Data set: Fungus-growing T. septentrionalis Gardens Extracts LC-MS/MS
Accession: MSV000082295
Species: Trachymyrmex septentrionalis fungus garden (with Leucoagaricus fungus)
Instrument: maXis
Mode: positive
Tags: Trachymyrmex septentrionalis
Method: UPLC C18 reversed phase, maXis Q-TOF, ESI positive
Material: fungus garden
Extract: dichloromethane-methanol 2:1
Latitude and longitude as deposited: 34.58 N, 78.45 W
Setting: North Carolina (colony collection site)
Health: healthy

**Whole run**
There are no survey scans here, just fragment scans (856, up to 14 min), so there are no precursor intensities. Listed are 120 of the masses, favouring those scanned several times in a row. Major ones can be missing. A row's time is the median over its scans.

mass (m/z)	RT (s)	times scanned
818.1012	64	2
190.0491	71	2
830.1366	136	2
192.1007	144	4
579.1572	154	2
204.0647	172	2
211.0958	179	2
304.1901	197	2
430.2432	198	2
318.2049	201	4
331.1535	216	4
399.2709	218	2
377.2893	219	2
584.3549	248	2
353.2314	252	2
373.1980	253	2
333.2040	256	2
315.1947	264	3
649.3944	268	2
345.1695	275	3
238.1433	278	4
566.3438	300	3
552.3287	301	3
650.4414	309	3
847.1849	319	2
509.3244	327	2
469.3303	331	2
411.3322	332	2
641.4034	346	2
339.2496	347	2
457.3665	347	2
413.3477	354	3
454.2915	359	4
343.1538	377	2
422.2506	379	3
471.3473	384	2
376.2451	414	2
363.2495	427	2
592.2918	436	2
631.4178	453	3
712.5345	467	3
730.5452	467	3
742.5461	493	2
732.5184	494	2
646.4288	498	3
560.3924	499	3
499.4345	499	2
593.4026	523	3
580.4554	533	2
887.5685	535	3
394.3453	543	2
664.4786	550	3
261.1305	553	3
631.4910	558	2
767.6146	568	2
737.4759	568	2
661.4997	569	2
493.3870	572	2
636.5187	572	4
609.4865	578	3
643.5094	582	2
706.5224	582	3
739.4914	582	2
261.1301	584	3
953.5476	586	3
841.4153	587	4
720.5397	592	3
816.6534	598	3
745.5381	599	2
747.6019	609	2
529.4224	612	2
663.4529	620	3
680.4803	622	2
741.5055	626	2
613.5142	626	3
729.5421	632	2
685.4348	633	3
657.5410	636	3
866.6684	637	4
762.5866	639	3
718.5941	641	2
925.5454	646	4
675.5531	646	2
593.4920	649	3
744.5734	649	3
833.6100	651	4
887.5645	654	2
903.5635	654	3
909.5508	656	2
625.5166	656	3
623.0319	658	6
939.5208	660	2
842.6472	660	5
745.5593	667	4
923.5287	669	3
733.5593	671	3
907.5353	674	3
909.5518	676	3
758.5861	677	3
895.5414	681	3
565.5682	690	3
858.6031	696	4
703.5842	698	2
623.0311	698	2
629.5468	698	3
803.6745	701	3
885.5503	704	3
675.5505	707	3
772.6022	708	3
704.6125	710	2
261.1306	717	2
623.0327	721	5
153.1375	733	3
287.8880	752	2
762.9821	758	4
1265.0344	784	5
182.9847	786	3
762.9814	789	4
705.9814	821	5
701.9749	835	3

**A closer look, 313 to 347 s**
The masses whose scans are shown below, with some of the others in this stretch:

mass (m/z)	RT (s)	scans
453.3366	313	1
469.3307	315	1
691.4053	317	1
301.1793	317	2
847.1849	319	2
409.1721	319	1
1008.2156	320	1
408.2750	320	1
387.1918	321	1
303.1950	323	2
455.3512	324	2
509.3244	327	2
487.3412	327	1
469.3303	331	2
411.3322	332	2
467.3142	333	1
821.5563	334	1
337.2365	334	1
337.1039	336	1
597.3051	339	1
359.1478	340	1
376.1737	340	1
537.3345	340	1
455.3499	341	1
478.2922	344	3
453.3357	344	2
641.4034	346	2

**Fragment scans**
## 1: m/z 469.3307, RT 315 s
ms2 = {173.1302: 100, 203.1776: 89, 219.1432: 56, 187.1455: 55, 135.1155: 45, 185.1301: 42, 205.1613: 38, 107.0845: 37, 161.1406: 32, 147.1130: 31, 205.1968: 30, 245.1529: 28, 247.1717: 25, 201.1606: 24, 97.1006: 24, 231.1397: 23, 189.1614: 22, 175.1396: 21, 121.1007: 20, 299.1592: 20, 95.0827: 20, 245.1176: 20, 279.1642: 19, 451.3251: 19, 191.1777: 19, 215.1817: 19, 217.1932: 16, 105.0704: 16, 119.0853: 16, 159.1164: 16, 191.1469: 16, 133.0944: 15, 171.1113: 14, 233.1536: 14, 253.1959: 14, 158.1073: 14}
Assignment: Assigned ions: 245.1529 C16H21O2+, 205.1968 C15H25+, 107.0845 C8H11+. Composition C30H45O4+; not identified further. Some main peaks are unassigned, so the spectrum may be mixed.

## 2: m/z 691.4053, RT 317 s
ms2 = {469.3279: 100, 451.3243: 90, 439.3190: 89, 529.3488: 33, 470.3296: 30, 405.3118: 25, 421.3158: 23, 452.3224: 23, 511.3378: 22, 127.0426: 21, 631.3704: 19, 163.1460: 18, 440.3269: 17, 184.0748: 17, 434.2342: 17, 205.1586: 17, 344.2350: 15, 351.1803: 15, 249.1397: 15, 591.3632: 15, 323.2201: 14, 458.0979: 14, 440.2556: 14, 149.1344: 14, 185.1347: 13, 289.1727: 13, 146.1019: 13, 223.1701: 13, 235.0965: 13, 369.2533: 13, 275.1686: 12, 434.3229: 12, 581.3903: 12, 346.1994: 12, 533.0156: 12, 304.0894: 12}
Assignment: Fragment formulas: 469.3279 C30H45O4+, 439.3190 C29H43O3+. Ion formula probably C38H59O11+.
Candidates for C38H58O11 [M+H]+, with the chance of each:
CC(=O)OCC1OC(OC2CCC3(C)C(CCC4(C)C3C(=O)C=C3C5CC(C)(C(=O)O)CCC5(C)CCC34C)C2(C)CO)C(O)C(O)C1O, p=10%
none of these, p=90%

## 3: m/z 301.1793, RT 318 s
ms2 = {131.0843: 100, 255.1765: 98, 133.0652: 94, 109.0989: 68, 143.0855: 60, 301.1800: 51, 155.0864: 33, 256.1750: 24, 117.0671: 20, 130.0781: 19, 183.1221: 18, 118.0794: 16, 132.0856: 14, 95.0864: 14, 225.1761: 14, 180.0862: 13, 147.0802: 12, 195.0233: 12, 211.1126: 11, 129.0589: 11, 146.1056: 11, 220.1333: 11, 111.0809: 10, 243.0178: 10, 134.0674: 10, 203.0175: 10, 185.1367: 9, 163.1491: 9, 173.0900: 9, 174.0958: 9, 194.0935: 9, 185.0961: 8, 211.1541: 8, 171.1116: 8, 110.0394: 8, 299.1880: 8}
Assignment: Assigned product ions: 255.1765 C18H23O+, 143.0855 C11H11+, 133.0652 C9H9O+. Composition C19H25O3+; not identified further.

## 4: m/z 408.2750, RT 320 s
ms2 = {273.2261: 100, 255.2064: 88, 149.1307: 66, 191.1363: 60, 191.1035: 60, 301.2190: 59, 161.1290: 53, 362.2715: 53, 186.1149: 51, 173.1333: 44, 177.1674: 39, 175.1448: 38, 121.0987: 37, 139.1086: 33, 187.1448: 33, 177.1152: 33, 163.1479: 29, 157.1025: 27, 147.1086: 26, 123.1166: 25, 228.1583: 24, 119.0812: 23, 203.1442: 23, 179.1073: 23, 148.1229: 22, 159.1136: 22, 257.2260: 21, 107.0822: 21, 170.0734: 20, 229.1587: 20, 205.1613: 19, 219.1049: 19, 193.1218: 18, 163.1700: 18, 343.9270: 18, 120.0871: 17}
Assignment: Losses from the precursor: CH2O2 to 362.2715. Fragment formulas: 362.2715 C22H36NO3+, 173.1333 C13H17+, 163.1479 C12H19+, 157.1025 C12H13+. Composition C23H38NO5+; not identified further. Some main peaks are unassigned, so the spectrum may be mixed.

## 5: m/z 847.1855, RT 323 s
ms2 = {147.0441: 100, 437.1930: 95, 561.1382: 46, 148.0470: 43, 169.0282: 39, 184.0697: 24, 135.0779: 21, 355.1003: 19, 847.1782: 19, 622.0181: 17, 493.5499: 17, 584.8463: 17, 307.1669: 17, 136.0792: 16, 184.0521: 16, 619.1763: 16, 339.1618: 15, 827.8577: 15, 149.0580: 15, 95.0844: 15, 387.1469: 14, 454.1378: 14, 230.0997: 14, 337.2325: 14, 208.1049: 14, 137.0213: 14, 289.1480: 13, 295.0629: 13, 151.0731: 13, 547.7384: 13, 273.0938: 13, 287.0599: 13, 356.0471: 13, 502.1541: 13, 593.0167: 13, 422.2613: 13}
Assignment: [M+Na]+ of C43H36O17; a weak lead is CC(=O)OC1C(COC(=O)C=Cc2ccc(O)cc2)OC(Oc2c(-c3ccc(O)cc3)oc3cc(O)cc(O)c3c2=O)C(OC(=O)C=Cc2ccc(O)cc2)C1OC(C)=O or something close to it. Likely class: Flavonoids. This scan alone may not settle the call.
Candidates for C43H36O17 [M+Na]+, with the chance of each:
CC(=O)OC1C(COC(=O)C=Cc2ccc(O)cc2)OC(Oc2c(-c3ccc(O)cc3)oc3cc(O)cc(O)c3c2=O)C(OC(=O)C=Cc2ccc(O)cc2)C1OC(C)=O, p=25%
CC(=O)OC1C(Oc2c(-c3ccc(O)cc3)oc3cc(O)cc(O)c3c2=O)OC(COC(=O)C=Cc2ccc(O)cc2)C(OC(=O)C=Cc2ccc(O)cc2)C1OC(C)=O, p=20%
CC(=O)OCC1OC(Oc2c(-c3ccc(O)cc3)oc3cc(O)cc(O)c3c2=O)C(OC(=O)C=Cc2ccc(O)cc2)C(OC(C)=O)C1OC(=O)C=Cc1ccc(O)cc1, p=8%
none of these, p=47%

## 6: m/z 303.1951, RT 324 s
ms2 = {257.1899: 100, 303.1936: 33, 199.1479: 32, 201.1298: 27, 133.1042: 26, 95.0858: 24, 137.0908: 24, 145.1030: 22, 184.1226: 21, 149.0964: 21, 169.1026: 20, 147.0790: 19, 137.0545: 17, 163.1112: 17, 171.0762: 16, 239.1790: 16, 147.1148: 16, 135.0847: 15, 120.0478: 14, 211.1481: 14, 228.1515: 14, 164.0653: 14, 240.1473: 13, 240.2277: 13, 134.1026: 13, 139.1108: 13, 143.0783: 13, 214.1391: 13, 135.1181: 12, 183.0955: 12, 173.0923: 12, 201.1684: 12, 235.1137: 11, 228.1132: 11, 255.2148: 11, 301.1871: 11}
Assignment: Losses from the precursor: CH2O2 to 257.1899, CH2O2 + H2O to 239.1790. Assigned product ions: 257.1899 C18H25O+, 199.1479 C15H19+, 169.1026 C13H13+, 163.1112 C11H15O+, 149.0964 C10H13O+, 95.0858 C7H11+. Composition C19H27O3+; not identified further. Some main peaks are unassigned, so the spectrum may be mixed.

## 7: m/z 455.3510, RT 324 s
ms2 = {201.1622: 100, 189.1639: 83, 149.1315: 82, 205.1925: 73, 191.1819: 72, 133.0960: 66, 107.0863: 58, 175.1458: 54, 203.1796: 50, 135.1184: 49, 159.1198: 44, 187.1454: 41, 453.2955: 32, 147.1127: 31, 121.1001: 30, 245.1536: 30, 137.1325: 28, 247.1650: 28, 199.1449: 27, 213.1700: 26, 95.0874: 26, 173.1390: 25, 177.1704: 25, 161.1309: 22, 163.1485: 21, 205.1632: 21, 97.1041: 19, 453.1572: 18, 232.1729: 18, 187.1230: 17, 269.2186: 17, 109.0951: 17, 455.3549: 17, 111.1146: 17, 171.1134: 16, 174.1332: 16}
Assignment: Fragment formulas: 245.1536 C16H21O2+, 203.1796 C15H23+, 189.1639 C14H21+, 149.1315 C11H17+, 121.1001 C9H13+, 107.0863 C8H11+. Composition C30H47O3+; not identified further. Some main peaks are unassigned, so the spectrum may be mixed.

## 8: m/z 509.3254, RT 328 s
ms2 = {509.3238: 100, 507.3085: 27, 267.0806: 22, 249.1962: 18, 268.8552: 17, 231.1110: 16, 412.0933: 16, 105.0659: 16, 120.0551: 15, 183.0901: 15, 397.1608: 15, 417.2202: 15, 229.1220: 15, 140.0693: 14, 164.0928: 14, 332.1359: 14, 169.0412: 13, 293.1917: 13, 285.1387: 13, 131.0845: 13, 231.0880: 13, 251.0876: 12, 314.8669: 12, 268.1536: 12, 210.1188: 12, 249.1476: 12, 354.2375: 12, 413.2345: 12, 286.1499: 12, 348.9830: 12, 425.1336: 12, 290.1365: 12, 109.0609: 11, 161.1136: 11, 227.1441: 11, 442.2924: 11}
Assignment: Ion formula probably C30H46NaO5+. This ion alone may not settle the call. Some main peaks are unassigned, so the spectrum may be mixed.

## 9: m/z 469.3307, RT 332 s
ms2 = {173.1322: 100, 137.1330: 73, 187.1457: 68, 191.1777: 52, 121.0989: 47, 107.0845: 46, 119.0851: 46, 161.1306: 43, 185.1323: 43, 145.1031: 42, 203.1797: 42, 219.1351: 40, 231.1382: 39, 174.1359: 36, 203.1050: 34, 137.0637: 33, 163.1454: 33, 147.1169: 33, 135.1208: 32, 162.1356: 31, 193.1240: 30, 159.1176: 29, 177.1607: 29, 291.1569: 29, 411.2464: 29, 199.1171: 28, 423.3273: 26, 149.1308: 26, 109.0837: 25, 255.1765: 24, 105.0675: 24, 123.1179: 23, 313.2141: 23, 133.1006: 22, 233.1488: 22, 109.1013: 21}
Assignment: Losses from the precursor: CH2O2 to 423.3273. Fragments: 203.1797 C15H23+, 185.1323 C14H17+, 173.1322 C13H17+, 137.1330 C10H17+, 119.0851 C9H11+, 107.0845 C8H11+. Ion formula probably C30H45O4+.

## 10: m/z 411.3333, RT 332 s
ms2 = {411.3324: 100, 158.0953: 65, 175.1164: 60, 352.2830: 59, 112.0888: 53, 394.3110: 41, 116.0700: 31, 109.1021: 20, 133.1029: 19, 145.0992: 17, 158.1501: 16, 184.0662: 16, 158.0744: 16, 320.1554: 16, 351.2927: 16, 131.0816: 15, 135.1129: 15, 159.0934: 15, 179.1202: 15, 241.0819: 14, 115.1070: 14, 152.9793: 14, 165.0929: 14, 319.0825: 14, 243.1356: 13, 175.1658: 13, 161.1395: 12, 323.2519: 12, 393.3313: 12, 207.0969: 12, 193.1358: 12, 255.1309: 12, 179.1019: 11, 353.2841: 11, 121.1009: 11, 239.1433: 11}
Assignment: Assigned product ions: 352.2830 C21H38NO3+, 158.0953 C11H12N+, 135.1129 C5H15N2O2+, 131.0816 C5H11N2O2+, 116.0700 C5H10NO2+, 109.1021 C8H13+. Ion C22H43N4O3+, likely [M+H]+ of C22H42N4O3; structure open.

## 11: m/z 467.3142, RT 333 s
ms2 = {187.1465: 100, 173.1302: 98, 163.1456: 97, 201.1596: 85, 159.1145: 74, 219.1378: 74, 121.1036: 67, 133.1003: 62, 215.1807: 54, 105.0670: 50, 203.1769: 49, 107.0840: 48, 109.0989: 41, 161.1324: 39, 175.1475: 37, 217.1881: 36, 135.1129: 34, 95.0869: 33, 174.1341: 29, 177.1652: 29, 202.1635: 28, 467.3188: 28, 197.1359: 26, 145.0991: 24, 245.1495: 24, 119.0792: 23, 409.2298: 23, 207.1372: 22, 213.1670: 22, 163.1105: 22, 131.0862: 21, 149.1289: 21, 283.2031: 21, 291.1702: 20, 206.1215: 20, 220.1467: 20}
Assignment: Assigned product ions: 219.1378 C14H19O2+, 215.1807 C16H23+, 161.1324 C12H17+, 133.1003 C10H13+. Ion formula probably C30H43O4+. Some main peaks are unassigned, so the spectrum may be mixed.

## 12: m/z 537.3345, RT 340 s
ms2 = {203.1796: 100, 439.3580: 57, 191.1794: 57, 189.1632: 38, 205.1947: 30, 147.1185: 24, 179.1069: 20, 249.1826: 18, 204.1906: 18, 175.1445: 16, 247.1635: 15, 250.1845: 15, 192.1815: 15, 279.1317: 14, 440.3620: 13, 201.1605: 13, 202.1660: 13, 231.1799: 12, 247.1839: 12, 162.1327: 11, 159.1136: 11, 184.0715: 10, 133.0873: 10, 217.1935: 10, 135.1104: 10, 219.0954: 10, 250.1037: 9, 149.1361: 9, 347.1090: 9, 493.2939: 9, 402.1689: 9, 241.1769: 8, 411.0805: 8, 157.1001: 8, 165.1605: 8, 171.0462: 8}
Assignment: Losses from the precursor: H3PO4 to 439.3580. Fragments: 439.3580 C30H47O2+, 203.1796 C15H23+. Ion formula probably C30H50O6P+. Likely class: Prenol lipids.

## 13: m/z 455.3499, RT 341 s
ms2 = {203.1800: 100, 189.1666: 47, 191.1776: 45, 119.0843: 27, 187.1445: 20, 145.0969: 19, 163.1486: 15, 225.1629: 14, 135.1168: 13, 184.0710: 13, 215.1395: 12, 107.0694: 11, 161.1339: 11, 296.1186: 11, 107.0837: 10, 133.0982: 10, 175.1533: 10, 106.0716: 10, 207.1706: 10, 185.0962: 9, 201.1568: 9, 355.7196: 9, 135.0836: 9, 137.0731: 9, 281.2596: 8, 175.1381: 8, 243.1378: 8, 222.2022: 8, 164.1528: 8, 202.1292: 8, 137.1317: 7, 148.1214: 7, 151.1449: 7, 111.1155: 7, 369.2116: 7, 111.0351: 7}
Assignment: Fragments: 225.1629 C17H21+, 203.1800 C15H23+, 163.1486 C12H19+. Composition C30H47O3+; not identified further.

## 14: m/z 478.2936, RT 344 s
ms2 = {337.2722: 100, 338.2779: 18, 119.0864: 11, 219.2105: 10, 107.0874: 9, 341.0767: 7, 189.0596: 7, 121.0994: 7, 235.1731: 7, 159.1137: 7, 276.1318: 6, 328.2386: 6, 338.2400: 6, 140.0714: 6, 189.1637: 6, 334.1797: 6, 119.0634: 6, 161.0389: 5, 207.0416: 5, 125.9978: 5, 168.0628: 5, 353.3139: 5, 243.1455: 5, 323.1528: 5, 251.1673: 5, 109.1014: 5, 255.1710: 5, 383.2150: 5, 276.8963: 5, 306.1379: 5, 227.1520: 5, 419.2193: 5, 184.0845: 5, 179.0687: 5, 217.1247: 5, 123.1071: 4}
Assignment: Peaks explained: 337.2722 C21H37O3+, 219.2105 C16H27+, 119.0864 C9H11+. Lipid: LPE 18:2 (C23H44NO7P, [M+H]+).

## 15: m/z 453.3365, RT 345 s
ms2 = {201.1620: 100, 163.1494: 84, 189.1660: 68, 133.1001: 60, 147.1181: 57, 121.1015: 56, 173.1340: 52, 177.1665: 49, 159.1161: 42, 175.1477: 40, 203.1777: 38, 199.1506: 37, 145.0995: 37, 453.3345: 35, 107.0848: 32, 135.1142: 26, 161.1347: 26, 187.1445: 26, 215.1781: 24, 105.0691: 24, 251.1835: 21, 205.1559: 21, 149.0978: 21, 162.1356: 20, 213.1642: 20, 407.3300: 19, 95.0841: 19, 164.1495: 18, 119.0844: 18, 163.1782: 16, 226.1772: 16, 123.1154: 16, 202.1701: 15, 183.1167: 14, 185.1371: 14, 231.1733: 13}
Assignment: Losses from the precursor: CH2O2 to 407.3300. Composition C30H45O3+; not identified further. This scan alone may not settle the call.

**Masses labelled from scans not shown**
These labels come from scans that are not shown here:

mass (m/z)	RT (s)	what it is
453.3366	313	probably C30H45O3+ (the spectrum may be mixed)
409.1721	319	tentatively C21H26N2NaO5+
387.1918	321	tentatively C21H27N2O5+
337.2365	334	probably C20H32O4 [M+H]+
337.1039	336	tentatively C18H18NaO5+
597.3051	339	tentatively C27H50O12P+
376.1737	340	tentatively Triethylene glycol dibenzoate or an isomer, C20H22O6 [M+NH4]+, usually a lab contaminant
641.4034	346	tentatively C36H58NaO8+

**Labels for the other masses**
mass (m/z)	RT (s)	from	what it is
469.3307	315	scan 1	probably C30H45O4+ (the spectrum may be mixed)
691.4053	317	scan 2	tentatively C38H59O11+
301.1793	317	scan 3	probably C19H25O3+
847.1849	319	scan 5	tentatively CC(=O)OC1C(COC(=O)C=Cc2ccc(O)cc2)OC(Oc2c(-c3ccc(O)cc3)oc3cc(O)cc(O)c3c2=O)C(OC(=O)C=Cc2ccc(O)cc2)C1OC(C)=O or an isomer, C43H36O17 [M+Na]+
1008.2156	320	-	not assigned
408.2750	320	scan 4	probably C23H38NO5+ (the spectrum may be mixed)
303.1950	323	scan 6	probably C19H27O3+ (the spectrum may be mixed)
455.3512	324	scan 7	probably C30H47O3+ (the spectrum may be mixed)
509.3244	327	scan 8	tentatively C30H46NaO5+ (the spectrum may be mixed)
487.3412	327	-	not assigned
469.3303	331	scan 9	tentatively C30H45O4+
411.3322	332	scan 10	probably C22H42N4O3 [M+H]+
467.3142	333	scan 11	tentatively C30H43O4+ (the spectrum may be mixed)
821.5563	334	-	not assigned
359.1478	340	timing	probably [M+H]+ of the molecule that gives 376.1737 (tentatively Triethylene glycol dibenzoate or an isomer), usually a lab contaminant
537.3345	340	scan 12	tentatively C30H50O6P+
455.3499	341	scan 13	probably C30H47O3+
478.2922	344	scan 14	LPE 18:2, C23H44NO7P [M+H]+
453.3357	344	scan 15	probably C30H45O3+

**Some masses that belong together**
- At 340 s, 2 masses probably come from one molecule, tentatively Triethylene glycol dibenzoate or an isomer (C20H22O6), usually a lab contaminant: 376.1737 [M+NH4]+ and 359.1478 [M+H]+.